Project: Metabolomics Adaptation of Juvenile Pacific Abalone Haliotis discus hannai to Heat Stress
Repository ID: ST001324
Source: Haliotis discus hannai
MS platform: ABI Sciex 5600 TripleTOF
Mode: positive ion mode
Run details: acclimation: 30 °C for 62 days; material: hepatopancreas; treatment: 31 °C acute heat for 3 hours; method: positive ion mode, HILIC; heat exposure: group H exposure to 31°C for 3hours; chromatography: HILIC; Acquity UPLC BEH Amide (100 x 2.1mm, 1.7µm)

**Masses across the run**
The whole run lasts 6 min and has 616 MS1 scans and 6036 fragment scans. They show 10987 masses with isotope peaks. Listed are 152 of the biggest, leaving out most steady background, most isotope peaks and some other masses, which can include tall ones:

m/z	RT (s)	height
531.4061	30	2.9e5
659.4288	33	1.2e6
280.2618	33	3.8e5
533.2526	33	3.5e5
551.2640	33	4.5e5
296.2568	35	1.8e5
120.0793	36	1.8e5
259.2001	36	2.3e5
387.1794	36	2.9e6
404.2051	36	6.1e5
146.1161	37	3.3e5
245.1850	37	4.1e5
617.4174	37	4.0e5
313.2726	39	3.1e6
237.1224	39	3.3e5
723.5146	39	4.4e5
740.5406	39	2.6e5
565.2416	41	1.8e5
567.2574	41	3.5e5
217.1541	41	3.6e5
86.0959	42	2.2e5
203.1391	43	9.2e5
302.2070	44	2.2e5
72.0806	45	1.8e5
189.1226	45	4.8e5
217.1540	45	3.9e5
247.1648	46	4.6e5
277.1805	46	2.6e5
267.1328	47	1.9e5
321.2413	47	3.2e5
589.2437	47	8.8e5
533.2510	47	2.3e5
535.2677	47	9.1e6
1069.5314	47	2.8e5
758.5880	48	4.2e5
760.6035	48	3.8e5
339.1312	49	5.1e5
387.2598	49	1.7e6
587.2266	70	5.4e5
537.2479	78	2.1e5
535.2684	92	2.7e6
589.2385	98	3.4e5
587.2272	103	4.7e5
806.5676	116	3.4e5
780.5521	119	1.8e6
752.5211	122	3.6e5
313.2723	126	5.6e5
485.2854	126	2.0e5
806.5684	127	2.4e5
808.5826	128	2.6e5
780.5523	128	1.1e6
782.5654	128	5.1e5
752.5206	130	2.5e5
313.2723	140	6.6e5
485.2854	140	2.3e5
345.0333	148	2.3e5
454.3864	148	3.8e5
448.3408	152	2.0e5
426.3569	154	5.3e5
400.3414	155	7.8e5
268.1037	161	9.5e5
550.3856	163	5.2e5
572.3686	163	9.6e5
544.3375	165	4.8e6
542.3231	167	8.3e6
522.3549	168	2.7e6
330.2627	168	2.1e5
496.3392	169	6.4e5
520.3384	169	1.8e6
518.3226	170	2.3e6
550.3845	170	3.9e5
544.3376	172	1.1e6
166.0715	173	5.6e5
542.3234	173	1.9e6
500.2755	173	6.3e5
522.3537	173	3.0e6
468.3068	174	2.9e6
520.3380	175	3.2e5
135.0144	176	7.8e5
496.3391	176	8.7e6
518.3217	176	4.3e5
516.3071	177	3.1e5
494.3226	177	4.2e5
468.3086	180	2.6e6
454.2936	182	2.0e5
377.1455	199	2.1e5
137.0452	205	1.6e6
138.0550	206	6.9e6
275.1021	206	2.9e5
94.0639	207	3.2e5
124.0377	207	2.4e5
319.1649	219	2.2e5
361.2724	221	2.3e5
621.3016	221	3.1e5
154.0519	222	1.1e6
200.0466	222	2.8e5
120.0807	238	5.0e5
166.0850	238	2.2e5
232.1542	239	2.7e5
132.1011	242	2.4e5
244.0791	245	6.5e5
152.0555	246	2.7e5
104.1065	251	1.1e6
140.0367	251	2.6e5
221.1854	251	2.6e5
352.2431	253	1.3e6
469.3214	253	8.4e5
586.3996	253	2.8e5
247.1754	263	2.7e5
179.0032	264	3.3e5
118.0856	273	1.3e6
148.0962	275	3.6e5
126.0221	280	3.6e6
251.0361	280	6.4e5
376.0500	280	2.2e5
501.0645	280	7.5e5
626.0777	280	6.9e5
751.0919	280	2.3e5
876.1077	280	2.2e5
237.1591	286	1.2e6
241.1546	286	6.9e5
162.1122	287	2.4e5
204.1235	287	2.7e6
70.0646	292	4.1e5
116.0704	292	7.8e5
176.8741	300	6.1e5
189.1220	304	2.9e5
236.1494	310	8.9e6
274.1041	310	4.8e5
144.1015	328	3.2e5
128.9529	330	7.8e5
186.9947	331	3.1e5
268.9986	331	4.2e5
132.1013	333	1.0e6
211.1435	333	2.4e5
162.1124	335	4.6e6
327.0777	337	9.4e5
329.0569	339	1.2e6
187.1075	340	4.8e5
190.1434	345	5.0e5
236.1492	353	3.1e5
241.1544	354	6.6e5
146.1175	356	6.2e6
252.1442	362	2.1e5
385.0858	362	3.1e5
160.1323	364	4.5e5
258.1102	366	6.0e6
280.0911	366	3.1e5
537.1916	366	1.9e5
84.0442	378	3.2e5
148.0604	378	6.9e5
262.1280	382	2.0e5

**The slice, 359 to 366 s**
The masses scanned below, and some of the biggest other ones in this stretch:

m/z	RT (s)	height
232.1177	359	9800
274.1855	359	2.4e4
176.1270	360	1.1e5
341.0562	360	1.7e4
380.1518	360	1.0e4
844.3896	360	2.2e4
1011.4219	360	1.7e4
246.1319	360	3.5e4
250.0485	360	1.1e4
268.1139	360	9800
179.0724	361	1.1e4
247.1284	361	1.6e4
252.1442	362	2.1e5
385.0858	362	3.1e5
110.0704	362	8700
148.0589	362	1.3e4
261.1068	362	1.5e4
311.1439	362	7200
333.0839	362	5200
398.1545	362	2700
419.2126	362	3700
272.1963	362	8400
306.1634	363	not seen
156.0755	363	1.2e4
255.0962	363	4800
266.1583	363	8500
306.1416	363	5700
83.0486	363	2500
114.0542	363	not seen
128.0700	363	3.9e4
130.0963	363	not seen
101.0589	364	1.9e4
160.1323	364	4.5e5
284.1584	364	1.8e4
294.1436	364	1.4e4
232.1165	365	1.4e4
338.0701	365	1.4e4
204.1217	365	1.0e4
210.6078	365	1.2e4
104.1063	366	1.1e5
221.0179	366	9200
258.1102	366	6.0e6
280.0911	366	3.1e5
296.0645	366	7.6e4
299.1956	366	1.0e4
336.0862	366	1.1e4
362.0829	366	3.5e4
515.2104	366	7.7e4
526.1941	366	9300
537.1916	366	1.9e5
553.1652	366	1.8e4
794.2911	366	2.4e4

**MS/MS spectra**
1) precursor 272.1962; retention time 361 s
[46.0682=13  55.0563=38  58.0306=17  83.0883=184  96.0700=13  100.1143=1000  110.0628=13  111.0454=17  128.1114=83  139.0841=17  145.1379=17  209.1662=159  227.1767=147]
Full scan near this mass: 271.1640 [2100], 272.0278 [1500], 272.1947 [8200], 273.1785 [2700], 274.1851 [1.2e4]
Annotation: Ion C13H26N3O3+, likely [M+H]+ of C13H25N3O3; structure open.
Peaks:
- m/z 227.1767 C12H23N2O2+ (loss of CH3NO)
- m/z 209.1662 C12H21N2O+ (loss of CH5NO2)
- m/z 100.1143 C6H14N+ (loss of C7H12N2O3)

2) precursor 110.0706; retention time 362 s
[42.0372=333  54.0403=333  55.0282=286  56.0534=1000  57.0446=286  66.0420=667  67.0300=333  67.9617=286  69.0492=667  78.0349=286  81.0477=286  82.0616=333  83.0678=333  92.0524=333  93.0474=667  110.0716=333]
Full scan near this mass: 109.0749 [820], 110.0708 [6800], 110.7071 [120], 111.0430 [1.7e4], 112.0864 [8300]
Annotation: Ion formula probably C5H8N3+. Possibly formed in the source. Much of the strong signal is not assigned to this ion.

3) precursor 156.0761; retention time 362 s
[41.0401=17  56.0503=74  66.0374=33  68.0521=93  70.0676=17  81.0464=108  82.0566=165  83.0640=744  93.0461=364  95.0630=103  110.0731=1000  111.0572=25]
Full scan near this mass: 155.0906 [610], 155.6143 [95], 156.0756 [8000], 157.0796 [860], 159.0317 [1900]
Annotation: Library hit: histidine; C6H9N3O2; [M+H]+; C(N)(Cc1c[nH]cn1)C(=O)O.
Peaks:
- m/z 111.0572 C5H7N2O+ (loss of CH3NO)
- m/z 110.0731 C5H8N3+ histidine immonium
- m/z 93.0461 C5H5N2+ (loss of CH5NO2)
- m/z 81.0464 C4H5N2+ (piece *Cc1c[nH]cn1)
- m/z 56.0503 C3H6N+ (loss of C3H4N2O2)

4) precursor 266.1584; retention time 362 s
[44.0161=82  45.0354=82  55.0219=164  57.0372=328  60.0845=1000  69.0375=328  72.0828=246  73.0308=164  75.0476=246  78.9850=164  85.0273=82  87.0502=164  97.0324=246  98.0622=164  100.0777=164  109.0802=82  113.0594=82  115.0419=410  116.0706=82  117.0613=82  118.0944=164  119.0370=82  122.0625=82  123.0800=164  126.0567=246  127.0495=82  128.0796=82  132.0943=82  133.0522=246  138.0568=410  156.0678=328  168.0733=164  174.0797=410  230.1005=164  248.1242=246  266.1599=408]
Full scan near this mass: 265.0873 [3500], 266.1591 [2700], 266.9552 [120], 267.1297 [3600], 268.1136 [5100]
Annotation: Low-mass fragments fit 116.0706 C5H10NO2+, 100.0777 C5H10NO+, 98.0622 C5H8NO+, 72.0828 C4H10N+, 45.0354 C2H5O+. No formula scored well. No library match.

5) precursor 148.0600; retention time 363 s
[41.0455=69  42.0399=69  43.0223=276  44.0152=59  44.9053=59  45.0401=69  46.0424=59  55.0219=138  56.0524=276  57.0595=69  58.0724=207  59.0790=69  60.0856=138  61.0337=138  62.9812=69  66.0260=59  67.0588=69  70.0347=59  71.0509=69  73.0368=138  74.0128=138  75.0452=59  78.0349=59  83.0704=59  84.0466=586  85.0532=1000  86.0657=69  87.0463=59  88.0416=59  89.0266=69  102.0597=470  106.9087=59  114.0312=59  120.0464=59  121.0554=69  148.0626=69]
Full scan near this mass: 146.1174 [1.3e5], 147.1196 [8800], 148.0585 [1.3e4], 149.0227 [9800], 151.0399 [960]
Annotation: Ion formula probably C5H10NO4+. Much of the strong signal is not assigned to this ion.

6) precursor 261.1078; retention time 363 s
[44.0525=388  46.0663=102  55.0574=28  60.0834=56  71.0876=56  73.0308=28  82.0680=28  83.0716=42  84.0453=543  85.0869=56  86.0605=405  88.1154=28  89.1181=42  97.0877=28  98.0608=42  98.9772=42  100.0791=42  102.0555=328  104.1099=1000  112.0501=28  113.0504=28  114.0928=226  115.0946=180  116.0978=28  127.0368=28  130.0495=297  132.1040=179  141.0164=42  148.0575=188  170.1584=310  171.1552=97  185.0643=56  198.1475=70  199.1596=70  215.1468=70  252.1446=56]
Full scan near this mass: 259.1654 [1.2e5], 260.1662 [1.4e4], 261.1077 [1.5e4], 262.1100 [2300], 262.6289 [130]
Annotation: Ion formula probably C10H17N2O6+. The call may need more than this one scan.
Ranked candidates for C10H16N2O6 [M+H]+:
- CC(=O)NC(CCC(=O)NC(C)C(=O)O)C(=O)O (in silico): 0.11
- other: 0.89
Peaks:
- m/z 132.1040 C6H14NO2+ (loss of C4H3NO4)
- m/z 130.0495 C5H8NO3+ (loss of C5H9NO3)
- m/z 114.0928 C6H12NO+ (loss of C4H5NO5)
- m/z 102.0555 C4H8NO2+ (loss of C6H9NO4)
- m/z 98.0608 C5H8NO+ (loss of C5H9NO5)
- m/z 86.0605 C4H8NO+ (loss of C6H9NO5)
- m/z 84.0453 C4H6NO+ (loss of C6H11NO5)
- m/z 71.0876 C5H11+ (loss of C5H6N2O6)
- m/z 46.0663 C2H8N+

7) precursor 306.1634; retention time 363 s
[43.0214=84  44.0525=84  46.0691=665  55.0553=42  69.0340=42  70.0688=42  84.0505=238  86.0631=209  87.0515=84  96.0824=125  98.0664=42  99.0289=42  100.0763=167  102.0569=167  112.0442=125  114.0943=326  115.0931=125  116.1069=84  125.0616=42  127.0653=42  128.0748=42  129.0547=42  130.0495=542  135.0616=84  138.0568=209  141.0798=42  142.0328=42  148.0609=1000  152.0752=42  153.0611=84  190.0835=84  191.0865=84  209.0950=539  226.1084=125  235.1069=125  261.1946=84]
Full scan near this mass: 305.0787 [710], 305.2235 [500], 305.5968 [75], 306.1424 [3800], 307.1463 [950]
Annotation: Low-mass fragments fit 102.0569 C4H8NO2+, 96.0824 C6H10N+. No formula scored well. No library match.

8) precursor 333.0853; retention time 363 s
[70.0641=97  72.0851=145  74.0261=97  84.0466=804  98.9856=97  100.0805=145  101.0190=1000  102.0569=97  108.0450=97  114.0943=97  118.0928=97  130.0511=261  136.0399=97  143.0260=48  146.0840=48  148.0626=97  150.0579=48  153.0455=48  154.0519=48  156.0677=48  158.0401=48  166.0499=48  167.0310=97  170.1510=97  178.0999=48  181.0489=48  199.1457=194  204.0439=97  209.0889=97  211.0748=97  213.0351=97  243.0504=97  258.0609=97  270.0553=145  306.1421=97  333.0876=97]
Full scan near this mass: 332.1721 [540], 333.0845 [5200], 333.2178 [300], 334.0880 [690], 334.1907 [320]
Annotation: Low-mass fragments fit 130.0511 C5H8NO3+, 102.0569 C4H8NO2+, 84.0466 C4H6NO+. Formula candidates: C11H17N4O6S+ 0.33. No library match.

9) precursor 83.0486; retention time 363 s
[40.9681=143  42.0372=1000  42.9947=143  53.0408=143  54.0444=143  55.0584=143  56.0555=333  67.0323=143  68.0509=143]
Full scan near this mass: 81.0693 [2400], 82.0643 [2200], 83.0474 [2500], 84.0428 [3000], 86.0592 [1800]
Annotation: The ion is C5H7O+. This ion alone may not settle the call. Much of the strong signal is not assigned to this ion.

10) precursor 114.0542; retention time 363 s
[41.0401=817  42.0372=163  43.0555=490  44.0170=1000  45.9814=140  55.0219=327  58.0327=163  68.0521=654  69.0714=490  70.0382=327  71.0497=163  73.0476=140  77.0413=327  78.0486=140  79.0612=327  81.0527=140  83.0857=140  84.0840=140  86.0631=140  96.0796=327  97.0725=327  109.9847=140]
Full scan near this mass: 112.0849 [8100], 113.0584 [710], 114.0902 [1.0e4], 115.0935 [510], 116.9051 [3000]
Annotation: Ion formula probably C5H8NO2+. Possibly formed in the source. Much of the strong signal is not assigned to this ion.

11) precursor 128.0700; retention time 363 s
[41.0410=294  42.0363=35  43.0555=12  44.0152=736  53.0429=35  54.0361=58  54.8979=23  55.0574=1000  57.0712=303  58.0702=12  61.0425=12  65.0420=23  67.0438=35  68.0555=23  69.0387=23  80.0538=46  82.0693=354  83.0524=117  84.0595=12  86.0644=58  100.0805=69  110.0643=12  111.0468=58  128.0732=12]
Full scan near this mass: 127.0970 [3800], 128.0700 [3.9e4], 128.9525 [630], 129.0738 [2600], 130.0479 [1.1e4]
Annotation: Ion formula probably C6H10NO2+. Possibly formed in the source. Much of the strong signal is not assigned to this ion.

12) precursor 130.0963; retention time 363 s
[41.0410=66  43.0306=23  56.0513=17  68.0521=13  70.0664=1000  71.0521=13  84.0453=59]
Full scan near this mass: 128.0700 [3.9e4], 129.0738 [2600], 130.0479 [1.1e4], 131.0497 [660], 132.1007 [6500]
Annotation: Ion C5H12N3O+, likely [M+H]+ of C5H11N3O; structure open.
Peaks:
- m/z 84.0453 C4H6NO+ (loss of CH6N2)
- m/z 70.0664 C4H8N+ (loss of CH4N2O)

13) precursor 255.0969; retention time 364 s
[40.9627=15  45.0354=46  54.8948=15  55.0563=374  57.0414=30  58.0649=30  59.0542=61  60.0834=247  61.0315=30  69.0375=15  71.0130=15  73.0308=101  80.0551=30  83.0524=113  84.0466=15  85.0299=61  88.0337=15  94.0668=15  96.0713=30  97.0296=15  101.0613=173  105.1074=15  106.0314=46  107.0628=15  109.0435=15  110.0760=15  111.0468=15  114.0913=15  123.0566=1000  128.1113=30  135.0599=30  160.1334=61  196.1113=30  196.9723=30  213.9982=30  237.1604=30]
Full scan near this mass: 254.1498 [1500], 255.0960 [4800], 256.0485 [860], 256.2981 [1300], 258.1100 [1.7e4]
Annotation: Tentatively Nicotinamide riboside, NC(=O)c1ccc[n+](C2OC(CO)C(O)C2O)c1 or a related isomer (C11H15N2O5, [M]+).
Ranked candidates for C11H15N2O5 [M]+:
- Nicotinamide riboside, NC(=O)c1ccc[n+](C2OC(CO)C(O)C2O)c1: 0.49
- other: 0.51
Peaks:
- m/z 123.0566 C6H7N2O+ (loss of C5H8O4)
- m/z 101.0613 C5H9O2+ (loss of C6H6N2O3)
- m/z 85.0299 C4H5O2+ (loss of C7H10N2O3)
- m/z 45.0354 C2H5O+

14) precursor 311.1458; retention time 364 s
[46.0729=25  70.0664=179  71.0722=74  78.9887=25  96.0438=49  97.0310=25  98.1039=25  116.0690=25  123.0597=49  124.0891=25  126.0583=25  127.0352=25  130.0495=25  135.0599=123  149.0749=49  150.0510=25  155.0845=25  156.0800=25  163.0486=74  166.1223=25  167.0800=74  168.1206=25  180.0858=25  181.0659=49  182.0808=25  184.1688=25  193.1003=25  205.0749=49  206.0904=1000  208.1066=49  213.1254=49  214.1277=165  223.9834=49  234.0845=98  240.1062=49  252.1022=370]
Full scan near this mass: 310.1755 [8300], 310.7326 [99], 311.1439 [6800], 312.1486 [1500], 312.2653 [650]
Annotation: Likely histidine, NC(Cc1c[nH]cn1)C(=O)O (C6H9N3O2, [2M+H]+). Likely class: Carboxylic acids and derivatives. This ion alone may not settle the call.
Peaks:
- m/z 252.1022 C11H14N3O4+ (loss of CH5N3)
- m/z 213.1254 C10H17N2O3+ (loss of C2H2N4O)
- m/z 208.1066 C5H14N5O4+ (loss of C7H5N)
- m/z 206.0904 C5H12N5O4+ (loss of C7H7N)
- m/z 70.0664 C4H8N+

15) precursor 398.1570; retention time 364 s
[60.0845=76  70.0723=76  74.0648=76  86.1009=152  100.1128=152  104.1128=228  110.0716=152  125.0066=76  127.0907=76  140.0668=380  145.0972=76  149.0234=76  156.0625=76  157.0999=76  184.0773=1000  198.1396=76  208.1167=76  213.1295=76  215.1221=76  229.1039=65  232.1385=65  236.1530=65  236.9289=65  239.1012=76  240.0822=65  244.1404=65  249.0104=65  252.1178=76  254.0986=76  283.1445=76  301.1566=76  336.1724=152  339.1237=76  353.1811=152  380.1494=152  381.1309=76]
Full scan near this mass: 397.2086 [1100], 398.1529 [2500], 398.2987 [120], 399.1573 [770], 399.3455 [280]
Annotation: Mass differences fit H2O to 380.1494. Low-mass fragments fit 145.0972 C6H13N2O2+, 100.1128 C6H14N+. Formula candidates: C14H28N3O8S+ 0.27. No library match.

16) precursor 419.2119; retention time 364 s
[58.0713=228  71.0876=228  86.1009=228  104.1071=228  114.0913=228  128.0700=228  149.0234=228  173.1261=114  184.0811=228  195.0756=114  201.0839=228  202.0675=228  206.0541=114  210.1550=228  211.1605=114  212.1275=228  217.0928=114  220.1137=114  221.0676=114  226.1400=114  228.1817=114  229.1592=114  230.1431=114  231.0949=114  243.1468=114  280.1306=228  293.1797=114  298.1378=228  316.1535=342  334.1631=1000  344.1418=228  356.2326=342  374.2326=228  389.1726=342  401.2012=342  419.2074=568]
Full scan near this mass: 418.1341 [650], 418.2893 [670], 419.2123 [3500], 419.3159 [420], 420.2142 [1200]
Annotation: Low-mass fragments fit 104.1071 C5H14NO+, 71.0876 C5H11+. No formula scored well. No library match.

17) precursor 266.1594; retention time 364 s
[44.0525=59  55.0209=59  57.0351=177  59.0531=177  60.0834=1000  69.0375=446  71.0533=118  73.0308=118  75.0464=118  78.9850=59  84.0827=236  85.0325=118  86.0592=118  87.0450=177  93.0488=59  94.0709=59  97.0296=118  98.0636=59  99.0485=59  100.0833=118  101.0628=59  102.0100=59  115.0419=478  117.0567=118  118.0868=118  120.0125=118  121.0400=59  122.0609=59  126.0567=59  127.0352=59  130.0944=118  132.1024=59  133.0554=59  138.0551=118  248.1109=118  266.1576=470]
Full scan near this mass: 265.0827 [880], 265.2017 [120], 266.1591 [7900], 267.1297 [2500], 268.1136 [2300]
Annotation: Low-mass fragments fit 118.0868 C5H12NO2+, 87.0450 C4H7O2+, 86.0592 C4H8NO+, 84.0827 C5H10N+, 57.0351 C3H5O+. No formula scored well. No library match.

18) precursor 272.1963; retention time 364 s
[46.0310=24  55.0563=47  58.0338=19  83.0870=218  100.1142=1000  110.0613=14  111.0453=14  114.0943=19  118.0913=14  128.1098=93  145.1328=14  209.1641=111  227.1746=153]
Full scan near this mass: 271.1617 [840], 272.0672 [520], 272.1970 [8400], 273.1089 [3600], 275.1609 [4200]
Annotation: Ion C13H26N3O3+, likely [M+H]+ of C13H25N3O3; structure open. A better scan would help confirm this.
Peaks:
- m/z 100.1142 C6H14N+ (loss of C7H12N2O3)
- m/z 83.0870 C6H11+ (loss of C7H15N3O3)

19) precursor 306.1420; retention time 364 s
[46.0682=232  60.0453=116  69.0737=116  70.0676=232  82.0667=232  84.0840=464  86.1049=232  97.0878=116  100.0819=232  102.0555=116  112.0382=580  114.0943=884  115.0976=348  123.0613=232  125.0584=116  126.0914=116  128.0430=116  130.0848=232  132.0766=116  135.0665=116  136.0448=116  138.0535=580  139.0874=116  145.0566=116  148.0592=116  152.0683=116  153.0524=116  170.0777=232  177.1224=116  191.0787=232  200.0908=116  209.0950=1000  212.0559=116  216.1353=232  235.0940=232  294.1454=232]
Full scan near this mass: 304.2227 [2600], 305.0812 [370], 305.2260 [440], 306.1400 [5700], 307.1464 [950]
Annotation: Low-mass fragments fit 102.0555 C4H8NO2+, 82.0667 C5H8N+, 60.0453 C2H6NO+. No formula scored well. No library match.

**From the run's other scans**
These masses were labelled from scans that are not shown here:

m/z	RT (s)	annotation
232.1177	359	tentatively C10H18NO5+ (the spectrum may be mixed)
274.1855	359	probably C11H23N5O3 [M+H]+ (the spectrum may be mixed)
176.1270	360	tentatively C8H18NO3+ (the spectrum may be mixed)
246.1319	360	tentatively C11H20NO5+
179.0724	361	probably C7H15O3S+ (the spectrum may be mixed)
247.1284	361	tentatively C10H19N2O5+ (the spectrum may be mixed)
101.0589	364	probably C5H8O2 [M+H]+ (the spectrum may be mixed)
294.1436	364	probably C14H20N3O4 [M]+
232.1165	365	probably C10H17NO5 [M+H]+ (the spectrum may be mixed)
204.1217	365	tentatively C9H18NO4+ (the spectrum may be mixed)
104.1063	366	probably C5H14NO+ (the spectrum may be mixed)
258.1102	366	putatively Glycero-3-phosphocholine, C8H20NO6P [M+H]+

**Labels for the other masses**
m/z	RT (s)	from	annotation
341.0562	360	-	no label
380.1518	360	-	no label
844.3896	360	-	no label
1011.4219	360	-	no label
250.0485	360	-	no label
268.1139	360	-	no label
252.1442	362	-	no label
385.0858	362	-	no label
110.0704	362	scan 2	tentatively C5H8N3+ (the spectrum may be mixed)
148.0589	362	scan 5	tentatively C5H10NO4+ (the spectrum may be mixed)
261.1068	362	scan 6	tentatively C10H17N2O6+
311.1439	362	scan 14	likely histidine, C6H9N3O2 [2M+H]+
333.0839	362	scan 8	no label
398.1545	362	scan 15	no label
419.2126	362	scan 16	no label
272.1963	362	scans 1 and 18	probably C13H25N3O3 [M+H]+
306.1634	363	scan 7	no label
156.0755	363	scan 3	putatively histidine, C6H9N3O2 [M+H]+
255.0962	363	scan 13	tentatively Nicotinamide riboside or an isomer, C11H15N2O5 [M]+
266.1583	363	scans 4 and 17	no label
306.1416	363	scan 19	no label
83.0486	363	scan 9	probably C5H7O+ (the spectrum may be mixed)
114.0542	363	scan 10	tentatively C5H8NO2+ (the spectrum may be mixed) (not in the survey scan, so doubtful)
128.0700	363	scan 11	tentatively C6H10NO2+ (the spectrum may be mixed)
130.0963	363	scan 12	probably C5H11N3O [M+H]+ (not in the survey scan, so doubtful)
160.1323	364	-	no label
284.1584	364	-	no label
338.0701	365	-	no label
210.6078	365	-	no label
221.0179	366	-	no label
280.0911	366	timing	probably [M+Na]+ of the molecule that gives 258.1102 (putatively Glycero-3-phosphocholine)
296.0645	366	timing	probably [M+K]+ of the molecule that gives 258.1102 (putatively Glycero-3-phosphocholine)
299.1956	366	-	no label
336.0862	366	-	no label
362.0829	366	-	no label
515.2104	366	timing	probably [2M+H]+ of the molecule that gives 258.1102 (putatively Glycero-3-phosphocholine)
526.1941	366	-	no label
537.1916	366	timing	probably [2M+Na]+ of the molecule that gives 258.1102 (putatively Glycero-3-phosphocholine)
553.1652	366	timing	probably [2M+K]+ of the molecule that gives 258.1102 (putatively Glycero-3-phosphocholine)
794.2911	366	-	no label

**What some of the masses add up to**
- At 366 s, 6 masses probably come from one molecule, putatively Glycero-3-phosphocholine (C8H20NO6P): 258.1102 [M+H]+, 280.0911 [M+Na]+, 296.0645 [M+K]+, 515.2104 [2M+H]+, 537.1916 [2M+Na]+ and 553.1652 [2M+K]+.